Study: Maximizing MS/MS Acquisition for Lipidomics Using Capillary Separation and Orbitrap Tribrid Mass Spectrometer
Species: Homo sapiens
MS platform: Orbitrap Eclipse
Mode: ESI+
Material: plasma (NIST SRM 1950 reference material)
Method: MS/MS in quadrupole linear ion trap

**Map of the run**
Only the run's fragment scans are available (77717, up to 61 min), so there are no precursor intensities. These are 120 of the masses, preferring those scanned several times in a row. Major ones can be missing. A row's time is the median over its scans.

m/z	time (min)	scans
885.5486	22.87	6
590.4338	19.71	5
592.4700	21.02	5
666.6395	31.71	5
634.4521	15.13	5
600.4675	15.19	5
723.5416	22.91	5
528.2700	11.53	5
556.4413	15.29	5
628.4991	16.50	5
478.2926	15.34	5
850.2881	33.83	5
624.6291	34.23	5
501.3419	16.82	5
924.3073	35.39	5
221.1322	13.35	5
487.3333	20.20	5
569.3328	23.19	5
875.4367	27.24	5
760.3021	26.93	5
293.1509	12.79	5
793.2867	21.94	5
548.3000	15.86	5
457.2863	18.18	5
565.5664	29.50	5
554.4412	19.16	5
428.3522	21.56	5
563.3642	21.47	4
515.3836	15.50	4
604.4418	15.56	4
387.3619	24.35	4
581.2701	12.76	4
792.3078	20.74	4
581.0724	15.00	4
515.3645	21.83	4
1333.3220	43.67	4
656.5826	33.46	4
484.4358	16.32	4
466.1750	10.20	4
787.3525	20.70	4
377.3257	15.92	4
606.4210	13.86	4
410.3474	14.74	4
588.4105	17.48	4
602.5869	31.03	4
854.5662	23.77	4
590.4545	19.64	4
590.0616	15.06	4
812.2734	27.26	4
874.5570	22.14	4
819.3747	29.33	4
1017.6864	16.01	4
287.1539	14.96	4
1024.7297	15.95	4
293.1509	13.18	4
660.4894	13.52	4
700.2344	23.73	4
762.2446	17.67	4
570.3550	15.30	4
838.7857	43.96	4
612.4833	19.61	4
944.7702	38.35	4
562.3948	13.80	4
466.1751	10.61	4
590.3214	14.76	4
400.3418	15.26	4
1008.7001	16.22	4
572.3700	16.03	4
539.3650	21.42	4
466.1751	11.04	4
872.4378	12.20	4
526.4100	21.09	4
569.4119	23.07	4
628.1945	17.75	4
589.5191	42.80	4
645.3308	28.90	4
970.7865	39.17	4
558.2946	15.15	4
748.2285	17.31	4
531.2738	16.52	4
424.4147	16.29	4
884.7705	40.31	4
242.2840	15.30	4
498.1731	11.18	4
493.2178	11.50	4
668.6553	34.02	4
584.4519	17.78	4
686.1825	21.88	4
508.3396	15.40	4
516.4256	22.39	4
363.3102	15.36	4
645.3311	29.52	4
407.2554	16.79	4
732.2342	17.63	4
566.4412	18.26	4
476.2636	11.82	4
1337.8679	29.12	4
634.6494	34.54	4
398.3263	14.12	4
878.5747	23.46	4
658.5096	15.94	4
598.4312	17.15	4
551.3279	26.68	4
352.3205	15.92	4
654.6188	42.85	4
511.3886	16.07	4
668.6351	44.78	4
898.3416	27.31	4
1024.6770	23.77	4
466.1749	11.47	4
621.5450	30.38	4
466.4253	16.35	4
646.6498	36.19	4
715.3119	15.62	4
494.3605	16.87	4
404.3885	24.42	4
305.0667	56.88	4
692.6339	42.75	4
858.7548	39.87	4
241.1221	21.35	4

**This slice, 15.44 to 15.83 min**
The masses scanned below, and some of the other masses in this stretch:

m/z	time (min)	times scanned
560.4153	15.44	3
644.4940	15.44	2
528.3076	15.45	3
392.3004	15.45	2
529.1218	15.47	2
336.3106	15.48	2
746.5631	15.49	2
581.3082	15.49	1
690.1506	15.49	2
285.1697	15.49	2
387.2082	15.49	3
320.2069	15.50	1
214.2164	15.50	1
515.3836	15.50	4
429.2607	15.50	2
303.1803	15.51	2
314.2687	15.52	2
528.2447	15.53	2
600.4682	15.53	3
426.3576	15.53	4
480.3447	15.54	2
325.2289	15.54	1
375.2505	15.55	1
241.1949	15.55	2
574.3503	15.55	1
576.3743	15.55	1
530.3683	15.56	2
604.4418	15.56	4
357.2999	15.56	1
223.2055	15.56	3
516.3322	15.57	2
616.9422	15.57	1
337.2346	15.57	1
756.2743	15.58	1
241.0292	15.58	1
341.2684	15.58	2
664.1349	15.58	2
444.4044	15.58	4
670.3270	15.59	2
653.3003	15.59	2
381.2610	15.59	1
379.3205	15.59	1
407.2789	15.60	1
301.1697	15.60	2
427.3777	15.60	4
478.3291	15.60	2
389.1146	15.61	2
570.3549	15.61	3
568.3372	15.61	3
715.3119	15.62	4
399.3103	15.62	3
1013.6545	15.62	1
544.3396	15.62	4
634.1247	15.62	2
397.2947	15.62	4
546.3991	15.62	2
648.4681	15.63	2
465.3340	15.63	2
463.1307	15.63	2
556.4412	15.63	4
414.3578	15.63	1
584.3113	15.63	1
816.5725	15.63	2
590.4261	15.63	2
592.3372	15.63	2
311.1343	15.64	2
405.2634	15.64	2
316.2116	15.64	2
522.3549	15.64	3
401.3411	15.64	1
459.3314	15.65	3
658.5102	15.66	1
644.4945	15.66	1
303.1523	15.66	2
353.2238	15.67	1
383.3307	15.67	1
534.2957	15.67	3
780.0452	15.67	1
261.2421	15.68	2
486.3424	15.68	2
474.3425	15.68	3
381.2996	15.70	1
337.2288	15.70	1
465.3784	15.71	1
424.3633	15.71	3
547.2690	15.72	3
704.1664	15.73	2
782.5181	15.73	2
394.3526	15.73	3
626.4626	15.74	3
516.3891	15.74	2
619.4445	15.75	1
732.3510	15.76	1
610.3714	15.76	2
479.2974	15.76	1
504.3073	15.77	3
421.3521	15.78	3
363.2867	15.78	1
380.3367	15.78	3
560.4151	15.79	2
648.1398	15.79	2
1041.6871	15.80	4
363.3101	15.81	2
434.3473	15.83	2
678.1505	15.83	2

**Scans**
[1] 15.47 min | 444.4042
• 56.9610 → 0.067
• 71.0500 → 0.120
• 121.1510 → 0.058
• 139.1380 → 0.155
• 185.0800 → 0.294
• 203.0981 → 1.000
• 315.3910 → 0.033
Best ion formula, uncertain: C26H54NO4+. A better scan would help confirm this. Much of the strong signal is not assigned to this ion.

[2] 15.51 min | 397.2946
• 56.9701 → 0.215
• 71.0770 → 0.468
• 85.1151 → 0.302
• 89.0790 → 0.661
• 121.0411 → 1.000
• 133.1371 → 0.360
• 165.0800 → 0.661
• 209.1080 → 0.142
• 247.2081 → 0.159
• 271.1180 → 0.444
Composition C23H41O5+; not identified further. A better scan would help confirm this. Much of the strong signal is not assigned to this ion.

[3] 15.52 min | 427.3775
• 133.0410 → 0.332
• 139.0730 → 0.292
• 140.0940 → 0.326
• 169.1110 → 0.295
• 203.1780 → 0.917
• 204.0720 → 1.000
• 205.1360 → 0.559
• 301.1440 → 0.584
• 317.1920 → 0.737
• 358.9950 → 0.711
Best ion formula, uncertain: C26H51O4+. A better scan would help confirm this. Much of the strong signal is not assigned to this ion.

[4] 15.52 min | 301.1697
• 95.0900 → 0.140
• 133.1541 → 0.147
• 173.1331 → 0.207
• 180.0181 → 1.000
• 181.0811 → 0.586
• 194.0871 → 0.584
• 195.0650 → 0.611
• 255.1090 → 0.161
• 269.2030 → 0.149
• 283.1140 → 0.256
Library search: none. No formula scored well.

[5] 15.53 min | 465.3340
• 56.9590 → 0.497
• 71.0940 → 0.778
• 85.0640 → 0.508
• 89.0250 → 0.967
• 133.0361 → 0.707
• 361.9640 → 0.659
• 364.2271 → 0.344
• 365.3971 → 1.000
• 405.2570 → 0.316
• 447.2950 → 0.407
Best ion formula, uncertain: C26H50KO4+. This ion alone may not settle the call.

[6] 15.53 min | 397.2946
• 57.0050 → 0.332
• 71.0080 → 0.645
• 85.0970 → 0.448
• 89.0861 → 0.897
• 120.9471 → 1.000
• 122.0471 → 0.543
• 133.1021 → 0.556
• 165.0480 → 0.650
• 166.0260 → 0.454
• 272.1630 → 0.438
Composition C23H41O5+; not identified further. A better scan would help confirm this. Much of the strong signal is not assigned to this ion.

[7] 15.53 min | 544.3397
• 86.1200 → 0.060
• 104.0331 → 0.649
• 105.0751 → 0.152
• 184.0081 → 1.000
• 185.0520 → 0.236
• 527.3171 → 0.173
Best ion formula, uncertain: C28H51NO7P+. A better scan would help confirm this.

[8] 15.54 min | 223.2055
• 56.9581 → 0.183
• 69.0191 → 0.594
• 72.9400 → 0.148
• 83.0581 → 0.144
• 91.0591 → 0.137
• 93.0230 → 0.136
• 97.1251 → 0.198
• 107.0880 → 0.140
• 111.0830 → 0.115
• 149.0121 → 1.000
Composition C15H27O+; not identified further. A better scan would help confirm this. Much of the strong signal is not assigned to this ion.

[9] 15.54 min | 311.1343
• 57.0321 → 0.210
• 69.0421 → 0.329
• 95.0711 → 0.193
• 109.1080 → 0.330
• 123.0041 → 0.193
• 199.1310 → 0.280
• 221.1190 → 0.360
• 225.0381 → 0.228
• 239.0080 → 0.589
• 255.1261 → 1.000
Likely metal adduct ion. A better scan would help confirm this. Confidence 0.85.

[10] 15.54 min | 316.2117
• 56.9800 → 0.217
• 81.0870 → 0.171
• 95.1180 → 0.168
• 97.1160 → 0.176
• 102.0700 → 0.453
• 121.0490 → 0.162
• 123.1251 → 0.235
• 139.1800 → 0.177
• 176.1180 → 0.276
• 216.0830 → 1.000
Best ion formula, uncertain: C16H30NO5+. A better scan would help confirm this. Much of the strong signal is not assigned to this ion.

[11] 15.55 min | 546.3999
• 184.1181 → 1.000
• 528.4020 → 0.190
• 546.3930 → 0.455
Best ion formula, uncertain: C29H56NO8+. A better scan would help confirm this. Much of the strong signal is not assigned to this ion.

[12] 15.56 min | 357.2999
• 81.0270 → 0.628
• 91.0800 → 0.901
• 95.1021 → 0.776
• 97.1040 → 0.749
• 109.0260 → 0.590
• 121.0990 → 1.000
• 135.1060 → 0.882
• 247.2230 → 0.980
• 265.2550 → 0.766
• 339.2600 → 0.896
Best ion formula, uncertain: C21H41O4+. Much of the strong signal is not assigned to this ion.

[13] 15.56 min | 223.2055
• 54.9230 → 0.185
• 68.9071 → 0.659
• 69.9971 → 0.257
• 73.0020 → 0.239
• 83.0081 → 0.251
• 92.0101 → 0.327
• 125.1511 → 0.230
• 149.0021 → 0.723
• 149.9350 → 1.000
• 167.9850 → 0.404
Best ion formula, uncertain: C15H27O+. Much of the strong signal is not assigned to this ion.

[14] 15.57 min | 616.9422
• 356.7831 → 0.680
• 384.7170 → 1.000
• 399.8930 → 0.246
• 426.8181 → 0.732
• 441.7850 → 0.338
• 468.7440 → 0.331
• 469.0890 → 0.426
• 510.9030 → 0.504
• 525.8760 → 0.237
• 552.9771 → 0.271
Likely inorganic or metal-containing ion. Confidence 0.65.

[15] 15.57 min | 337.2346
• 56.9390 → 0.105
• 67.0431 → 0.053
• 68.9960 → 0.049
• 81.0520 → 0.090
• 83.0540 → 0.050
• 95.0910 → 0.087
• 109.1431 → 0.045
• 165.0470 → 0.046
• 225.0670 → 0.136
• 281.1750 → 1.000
Best ion formula, uncertain: C18H34NaO4+.

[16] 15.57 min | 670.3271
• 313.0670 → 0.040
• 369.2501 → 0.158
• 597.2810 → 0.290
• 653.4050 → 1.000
Best ion formula, uncertain: C33H54NO9P2+. A better scan would help confirm this. Much of the strong signal is not assigned to this ion.

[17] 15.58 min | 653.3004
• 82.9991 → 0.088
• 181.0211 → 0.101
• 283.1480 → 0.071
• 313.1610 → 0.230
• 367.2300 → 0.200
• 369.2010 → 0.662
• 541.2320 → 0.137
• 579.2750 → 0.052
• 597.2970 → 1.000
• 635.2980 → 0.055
Best ion formula, uncertain: C33H51O9P2+. This ion alone may not settle the call.

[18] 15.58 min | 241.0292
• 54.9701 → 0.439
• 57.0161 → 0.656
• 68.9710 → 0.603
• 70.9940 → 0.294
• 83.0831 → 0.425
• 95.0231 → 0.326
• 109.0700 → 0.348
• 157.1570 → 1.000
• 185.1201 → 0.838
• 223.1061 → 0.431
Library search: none. No formula scored well.

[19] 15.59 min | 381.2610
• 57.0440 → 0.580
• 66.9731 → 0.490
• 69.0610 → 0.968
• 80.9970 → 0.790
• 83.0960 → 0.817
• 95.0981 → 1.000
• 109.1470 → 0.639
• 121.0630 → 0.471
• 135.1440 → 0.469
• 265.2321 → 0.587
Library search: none. No formula scored well.

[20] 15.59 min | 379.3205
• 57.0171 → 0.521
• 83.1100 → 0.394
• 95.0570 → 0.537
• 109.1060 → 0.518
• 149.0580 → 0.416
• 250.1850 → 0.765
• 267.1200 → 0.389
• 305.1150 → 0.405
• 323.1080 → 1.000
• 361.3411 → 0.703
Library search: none. No formula scored well.

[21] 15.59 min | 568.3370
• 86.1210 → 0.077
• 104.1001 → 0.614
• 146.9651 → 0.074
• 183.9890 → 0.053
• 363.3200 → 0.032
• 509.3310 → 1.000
Composition C28H52NNaO7P+; not identified further. A better scan would help confirm this.

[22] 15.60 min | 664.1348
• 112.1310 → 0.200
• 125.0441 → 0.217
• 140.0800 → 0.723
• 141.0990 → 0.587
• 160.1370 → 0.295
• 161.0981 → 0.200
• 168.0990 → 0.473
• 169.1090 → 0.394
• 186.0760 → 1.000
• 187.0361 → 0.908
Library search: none. No formula scored well.

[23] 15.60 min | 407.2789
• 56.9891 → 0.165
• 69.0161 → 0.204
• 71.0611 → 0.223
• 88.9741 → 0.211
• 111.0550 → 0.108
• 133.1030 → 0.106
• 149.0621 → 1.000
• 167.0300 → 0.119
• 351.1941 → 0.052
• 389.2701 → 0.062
Best ion formula, uncertain: C24H39O5+. Much of the strong signal is not assigned to this ion.

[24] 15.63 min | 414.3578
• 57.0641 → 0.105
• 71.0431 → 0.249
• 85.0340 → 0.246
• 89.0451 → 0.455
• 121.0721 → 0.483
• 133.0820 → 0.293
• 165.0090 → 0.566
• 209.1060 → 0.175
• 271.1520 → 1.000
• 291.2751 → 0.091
Best ion formula, uncertain: C24H48NO4+. Much of the strong signal is not assigned to this ion.

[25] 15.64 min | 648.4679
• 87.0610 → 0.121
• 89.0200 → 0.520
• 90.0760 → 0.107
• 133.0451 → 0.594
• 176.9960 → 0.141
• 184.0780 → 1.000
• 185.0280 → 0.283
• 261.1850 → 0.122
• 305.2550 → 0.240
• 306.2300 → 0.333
Composition C34H66NO10+; not identified further. A better scan would help confirm this. Much of the strong signal is not assigned to this ion.

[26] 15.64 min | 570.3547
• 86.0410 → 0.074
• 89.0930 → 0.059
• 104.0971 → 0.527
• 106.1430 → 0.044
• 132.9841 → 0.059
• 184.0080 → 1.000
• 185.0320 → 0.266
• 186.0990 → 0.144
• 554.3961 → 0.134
Composition C30H53NO7P+; not identified further. A better scan would help confirm this.

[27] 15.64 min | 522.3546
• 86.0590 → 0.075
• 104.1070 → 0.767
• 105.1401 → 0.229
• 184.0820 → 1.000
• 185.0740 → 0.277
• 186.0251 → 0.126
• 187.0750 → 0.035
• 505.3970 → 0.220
Best ion formula, uncertain: C26H53NO7P+.

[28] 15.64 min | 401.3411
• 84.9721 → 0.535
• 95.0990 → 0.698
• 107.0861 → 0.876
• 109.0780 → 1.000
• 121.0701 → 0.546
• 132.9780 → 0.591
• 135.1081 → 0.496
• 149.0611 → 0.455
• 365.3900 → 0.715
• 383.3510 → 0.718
Best ion formula, uncertain: C27H45O2+. Much of the strong signal is not assigned to this ion.

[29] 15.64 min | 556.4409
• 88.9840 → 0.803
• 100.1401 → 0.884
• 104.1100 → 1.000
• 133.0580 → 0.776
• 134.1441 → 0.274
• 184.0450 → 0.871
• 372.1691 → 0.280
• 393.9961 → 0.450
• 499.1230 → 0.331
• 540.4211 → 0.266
Best ion formula, uncertain: C28H62NO9+. A better scan would help confirm this. Much of the strong signal is not assigned to this ion.

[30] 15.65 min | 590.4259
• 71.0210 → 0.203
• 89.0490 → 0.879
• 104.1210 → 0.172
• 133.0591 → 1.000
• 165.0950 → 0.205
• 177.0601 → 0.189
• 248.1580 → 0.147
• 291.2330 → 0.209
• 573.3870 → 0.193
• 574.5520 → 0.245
Composition C31H60NO9+; not identified further. A better scan would help confirm this. Much of the strong signal is not assigned to this ion.

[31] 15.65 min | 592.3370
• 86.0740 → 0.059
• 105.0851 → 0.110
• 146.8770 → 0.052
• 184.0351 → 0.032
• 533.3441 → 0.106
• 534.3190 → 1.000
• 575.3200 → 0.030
Composition C30H52NNaO7P+; not identified further. A better scan would help confirm this. Much of the strong signal is not assigned to this ion.

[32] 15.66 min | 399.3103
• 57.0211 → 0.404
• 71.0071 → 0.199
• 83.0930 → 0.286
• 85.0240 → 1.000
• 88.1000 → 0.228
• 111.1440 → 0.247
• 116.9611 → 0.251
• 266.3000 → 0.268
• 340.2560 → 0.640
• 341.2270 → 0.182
Composition C23H43O5+; not identified further. A better scan would help confirm this. Much of the strong signal is not assigned to this ion.

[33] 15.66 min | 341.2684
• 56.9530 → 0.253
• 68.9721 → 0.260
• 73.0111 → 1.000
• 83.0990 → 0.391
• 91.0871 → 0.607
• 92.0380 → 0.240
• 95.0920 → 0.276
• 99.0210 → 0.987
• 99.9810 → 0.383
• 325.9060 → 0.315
Best ion formula, uncertain: C20H37O4+. A better scan would help confirm this. Much of the strong signal is not assigned to this ion.

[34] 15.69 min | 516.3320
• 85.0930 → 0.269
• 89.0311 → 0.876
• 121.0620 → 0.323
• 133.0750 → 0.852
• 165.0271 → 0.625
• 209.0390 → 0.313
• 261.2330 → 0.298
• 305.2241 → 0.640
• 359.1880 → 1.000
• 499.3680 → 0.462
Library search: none. No formula scored well.

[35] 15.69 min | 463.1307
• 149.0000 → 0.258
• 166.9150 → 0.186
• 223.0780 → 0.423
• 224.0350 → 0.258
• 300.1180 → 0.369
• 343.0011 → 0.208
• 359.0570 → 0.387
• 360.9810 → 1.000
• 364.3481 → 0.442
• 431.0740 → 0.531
Best ion formula, uncertain: C23H22F3N2O3S+. A better scan would help confirm this. Much of the strong signal is not assigned to this ion.

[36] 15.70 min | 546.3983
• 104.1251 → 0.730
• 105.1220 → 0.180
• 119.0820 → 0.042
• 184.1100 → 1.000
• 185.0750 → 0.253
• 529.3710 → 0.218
Best ion formula, uncertain: C29H56NO8+. A better scan would help confirm this.

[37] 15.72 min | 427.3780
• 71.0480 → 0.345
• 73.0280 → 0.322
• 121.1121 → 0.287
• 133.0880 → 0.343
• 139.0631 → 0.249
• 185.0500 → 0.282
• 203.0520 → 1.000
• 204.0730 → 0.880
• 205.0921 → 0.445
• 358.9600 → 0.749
Composition C26H51O4+; not identified further. A better scan would help confirm this. Much of the strong signal is not assigned to this ion.

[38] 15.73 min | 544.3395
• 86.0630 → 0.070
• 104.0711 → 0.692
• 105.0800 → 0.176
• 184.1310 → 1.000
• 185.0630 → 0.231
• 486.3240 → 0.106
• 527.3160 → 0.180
Best ion formula, uncertain: C28H51NO7P+. A better scan would help confirm this. Much of the strong signal is not assigned to this ion.

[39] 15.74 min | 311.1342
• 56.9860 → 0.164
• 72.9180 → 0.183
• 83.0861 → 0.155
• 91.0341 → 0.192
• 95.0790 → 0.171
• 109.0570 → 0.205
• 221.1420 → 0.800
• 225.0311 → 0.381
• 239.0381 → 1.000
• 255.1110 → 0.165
Likely metal adduct ion. A better scan would help confirm this. Confidence 0.85.

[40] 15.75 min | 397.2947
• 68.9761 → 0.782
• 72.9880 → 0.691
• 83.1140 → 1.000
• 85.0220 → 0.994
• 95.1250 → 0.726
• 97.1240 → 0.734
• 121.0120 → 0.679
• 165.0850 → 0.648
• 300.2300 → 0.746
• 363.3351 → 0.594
Composition C23H41O5+; not identified further. A better scan would help confirm this. Much of the strong signal is not assigned to this ion.

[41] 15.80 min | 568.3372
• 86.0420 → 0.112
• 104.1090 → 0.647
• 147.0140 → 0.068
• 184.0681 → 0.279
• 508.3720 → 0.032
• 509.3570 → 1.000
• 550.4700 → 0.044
Composition C28H52NNaO7P+; not identified further. This ion alone may not settle the call. Much of the strong signal is not assigned to this ion.

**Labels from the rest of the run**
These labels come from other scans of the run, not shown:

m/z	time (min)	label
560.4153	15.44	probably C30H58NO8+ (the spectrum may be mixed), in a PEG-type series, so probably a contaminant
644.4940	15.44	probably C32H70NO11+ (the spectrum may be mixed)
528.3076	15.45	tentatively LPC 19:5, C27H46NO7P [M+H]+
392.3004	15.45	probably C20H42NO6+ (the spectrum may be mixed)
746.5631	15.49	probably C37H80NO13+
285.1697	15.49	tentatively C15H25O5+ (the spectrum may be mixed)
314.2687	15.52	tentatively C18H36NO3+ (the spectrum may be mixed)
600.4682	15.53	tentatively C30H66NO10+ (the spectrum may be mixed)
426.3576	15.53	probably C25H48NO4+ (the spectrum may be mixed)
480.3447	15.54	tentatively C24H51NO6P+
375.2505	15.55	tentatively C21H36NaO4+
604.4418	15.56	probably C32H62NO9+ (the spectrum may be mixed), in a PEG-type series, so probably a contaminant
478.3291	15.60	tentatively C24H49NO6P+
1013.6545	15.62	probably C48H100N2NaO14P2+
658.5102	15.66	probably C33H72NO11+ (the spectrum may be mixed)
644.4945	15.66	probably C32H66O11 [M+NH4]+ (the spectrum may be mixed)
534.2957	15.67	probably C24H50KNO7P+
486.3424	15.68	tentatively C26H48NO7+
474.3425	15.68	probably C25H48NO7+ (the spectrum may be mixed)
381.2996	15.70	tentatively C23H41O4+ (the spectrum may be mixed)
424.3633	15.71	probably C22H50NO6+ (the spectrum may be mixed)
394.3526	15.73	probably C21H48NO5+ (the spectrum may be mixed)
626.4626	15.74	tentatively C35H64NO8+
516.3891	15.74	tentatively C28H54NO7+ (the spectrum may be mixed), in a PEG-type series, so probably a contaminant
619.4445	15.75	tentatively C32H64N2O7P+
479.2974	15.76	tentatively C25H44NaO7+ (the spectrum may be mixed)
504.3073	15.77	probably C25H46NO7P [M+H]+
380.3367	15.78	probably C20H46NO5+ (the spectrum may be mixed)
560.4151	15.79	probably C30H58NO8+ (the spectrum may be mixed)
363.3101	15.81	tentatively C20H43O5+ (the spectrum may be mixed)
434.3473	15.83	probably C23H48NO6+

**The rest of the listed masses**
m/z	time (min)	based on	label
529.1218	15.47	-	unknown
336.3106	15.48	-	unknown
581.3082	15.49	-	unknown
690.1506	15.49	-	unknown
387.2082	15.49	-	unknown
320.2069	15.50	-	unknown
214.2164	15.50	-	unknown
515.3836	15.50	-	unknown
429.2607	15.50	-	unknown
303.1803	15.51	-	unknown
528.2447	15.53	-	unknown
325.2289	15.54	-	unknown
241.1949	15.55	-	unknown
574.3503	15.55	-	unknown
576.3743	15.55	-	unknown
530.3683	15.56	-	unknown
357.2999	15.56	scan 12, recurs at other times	tentatively C21H41O4+ (the spectrum may be mixed) (perhaps background, or a peak's tail)
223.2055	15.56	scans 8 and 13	probably C15H27O+ (the spectrum may be mixed)
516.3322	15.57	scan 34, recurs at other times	unknown (perhaps background, or a peak's tail)
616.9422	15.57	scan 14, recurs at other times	probably an inorganic or metal-containing ion (perhaps background, or a peak's tail)
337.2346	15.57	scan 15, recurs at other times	tentatively C18H34NaO4+ (perhaps background, or a peak's tail)
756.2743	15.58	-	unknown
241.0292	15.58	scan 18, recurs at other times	unknown (perhaps background, or a peak's tail)
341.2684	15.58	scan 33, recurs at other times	tentatively C20H37O4+ (the spectrum may be mixed) (perhaps background, or a peak's tail)
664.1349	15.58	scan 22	unknown
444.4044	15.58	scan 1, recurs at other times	tentatively C26H54NO4+ (the spectrum may be mixed) (perhaps background, or a peak's tail)
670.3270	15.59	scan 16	tentatively C33H54NO9P2+ (the spectrum may be mixed)
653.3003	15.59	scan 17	tentatively C33H51O9P2+
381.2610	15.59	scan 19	unknown
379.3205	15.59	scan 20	unknown
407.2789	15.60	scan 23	tentatively C24H39O5+ (the spectrum may be mixed)
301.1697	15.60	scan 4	unknown
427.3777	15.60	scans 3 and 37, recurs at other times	tentatively C26H51O4+ (the spectrum may be mixed) (perhaps background, or a peak's tail)
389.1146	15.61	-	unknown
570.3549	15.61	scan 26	probably C30H53NO7P+
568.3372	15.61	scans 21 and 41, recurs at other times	probably C28H52NNaO7P+ (perhaps background, or a peak's tail)
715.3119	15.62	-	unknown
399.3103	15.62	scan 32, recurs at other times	probably C23H43O5+ (the spectrum may be mixed) (perhaps background, or a peak's tail)
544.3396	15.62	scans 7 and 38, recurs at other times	tentatively C28H51NO7P+ (perhaps background, or a peak's tail)
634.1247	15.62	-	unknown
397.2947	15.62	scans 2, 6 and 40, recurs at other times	probably C23H41O5+ (the spectrum may be mixed) (perhaps background, or a peak's tail)
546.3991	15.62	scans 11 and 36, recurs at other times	tentatively C29H56NO8+ (the spectrum may be mixed) (perhaps background, or a peak's tail)
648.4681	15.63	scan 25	probably C34H66NO10+ (the spectrum may be mixed)
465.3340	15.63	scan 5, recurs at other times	tentatively C26H50KO4+ (perhaps background, or a peak's tail)
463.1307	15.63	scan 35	tentatively C23H22F3N2O3S+ (the spectrum may be mixed)
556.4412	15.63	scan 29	tentatively C28H62NO9+ (the spectrum may be mixed)
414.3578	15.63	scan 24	tentatively C24H48NO4+ (the spectrum may be mixed)
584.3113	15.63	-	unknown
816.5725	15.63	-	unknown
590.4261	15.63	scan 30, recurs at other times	probably C31H60NO9+ (the spectrum may be mixed) (perhaps background, or a peak's tail)
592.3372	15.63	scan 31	probably C30H52NNaO7P+ (the spectrum may be mixed)
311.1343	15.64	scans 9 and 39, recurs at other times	probably a metal adduct ion (perhaps background, or a peak's tail)
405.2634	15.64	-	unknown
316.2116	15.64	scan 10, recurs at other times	tentatively C16H30NO5+ (the spectrum may be mixed) (perhaps background, or a peak's tail)
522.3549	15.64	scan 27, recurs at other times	tentatively C26H53NO7P+ (perhaps background, or a peak's tail)
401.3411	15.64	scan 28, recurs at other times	tentatively C27H45O2+ (the spectrum may be mixed) (perhaps background, or a peak's tail)
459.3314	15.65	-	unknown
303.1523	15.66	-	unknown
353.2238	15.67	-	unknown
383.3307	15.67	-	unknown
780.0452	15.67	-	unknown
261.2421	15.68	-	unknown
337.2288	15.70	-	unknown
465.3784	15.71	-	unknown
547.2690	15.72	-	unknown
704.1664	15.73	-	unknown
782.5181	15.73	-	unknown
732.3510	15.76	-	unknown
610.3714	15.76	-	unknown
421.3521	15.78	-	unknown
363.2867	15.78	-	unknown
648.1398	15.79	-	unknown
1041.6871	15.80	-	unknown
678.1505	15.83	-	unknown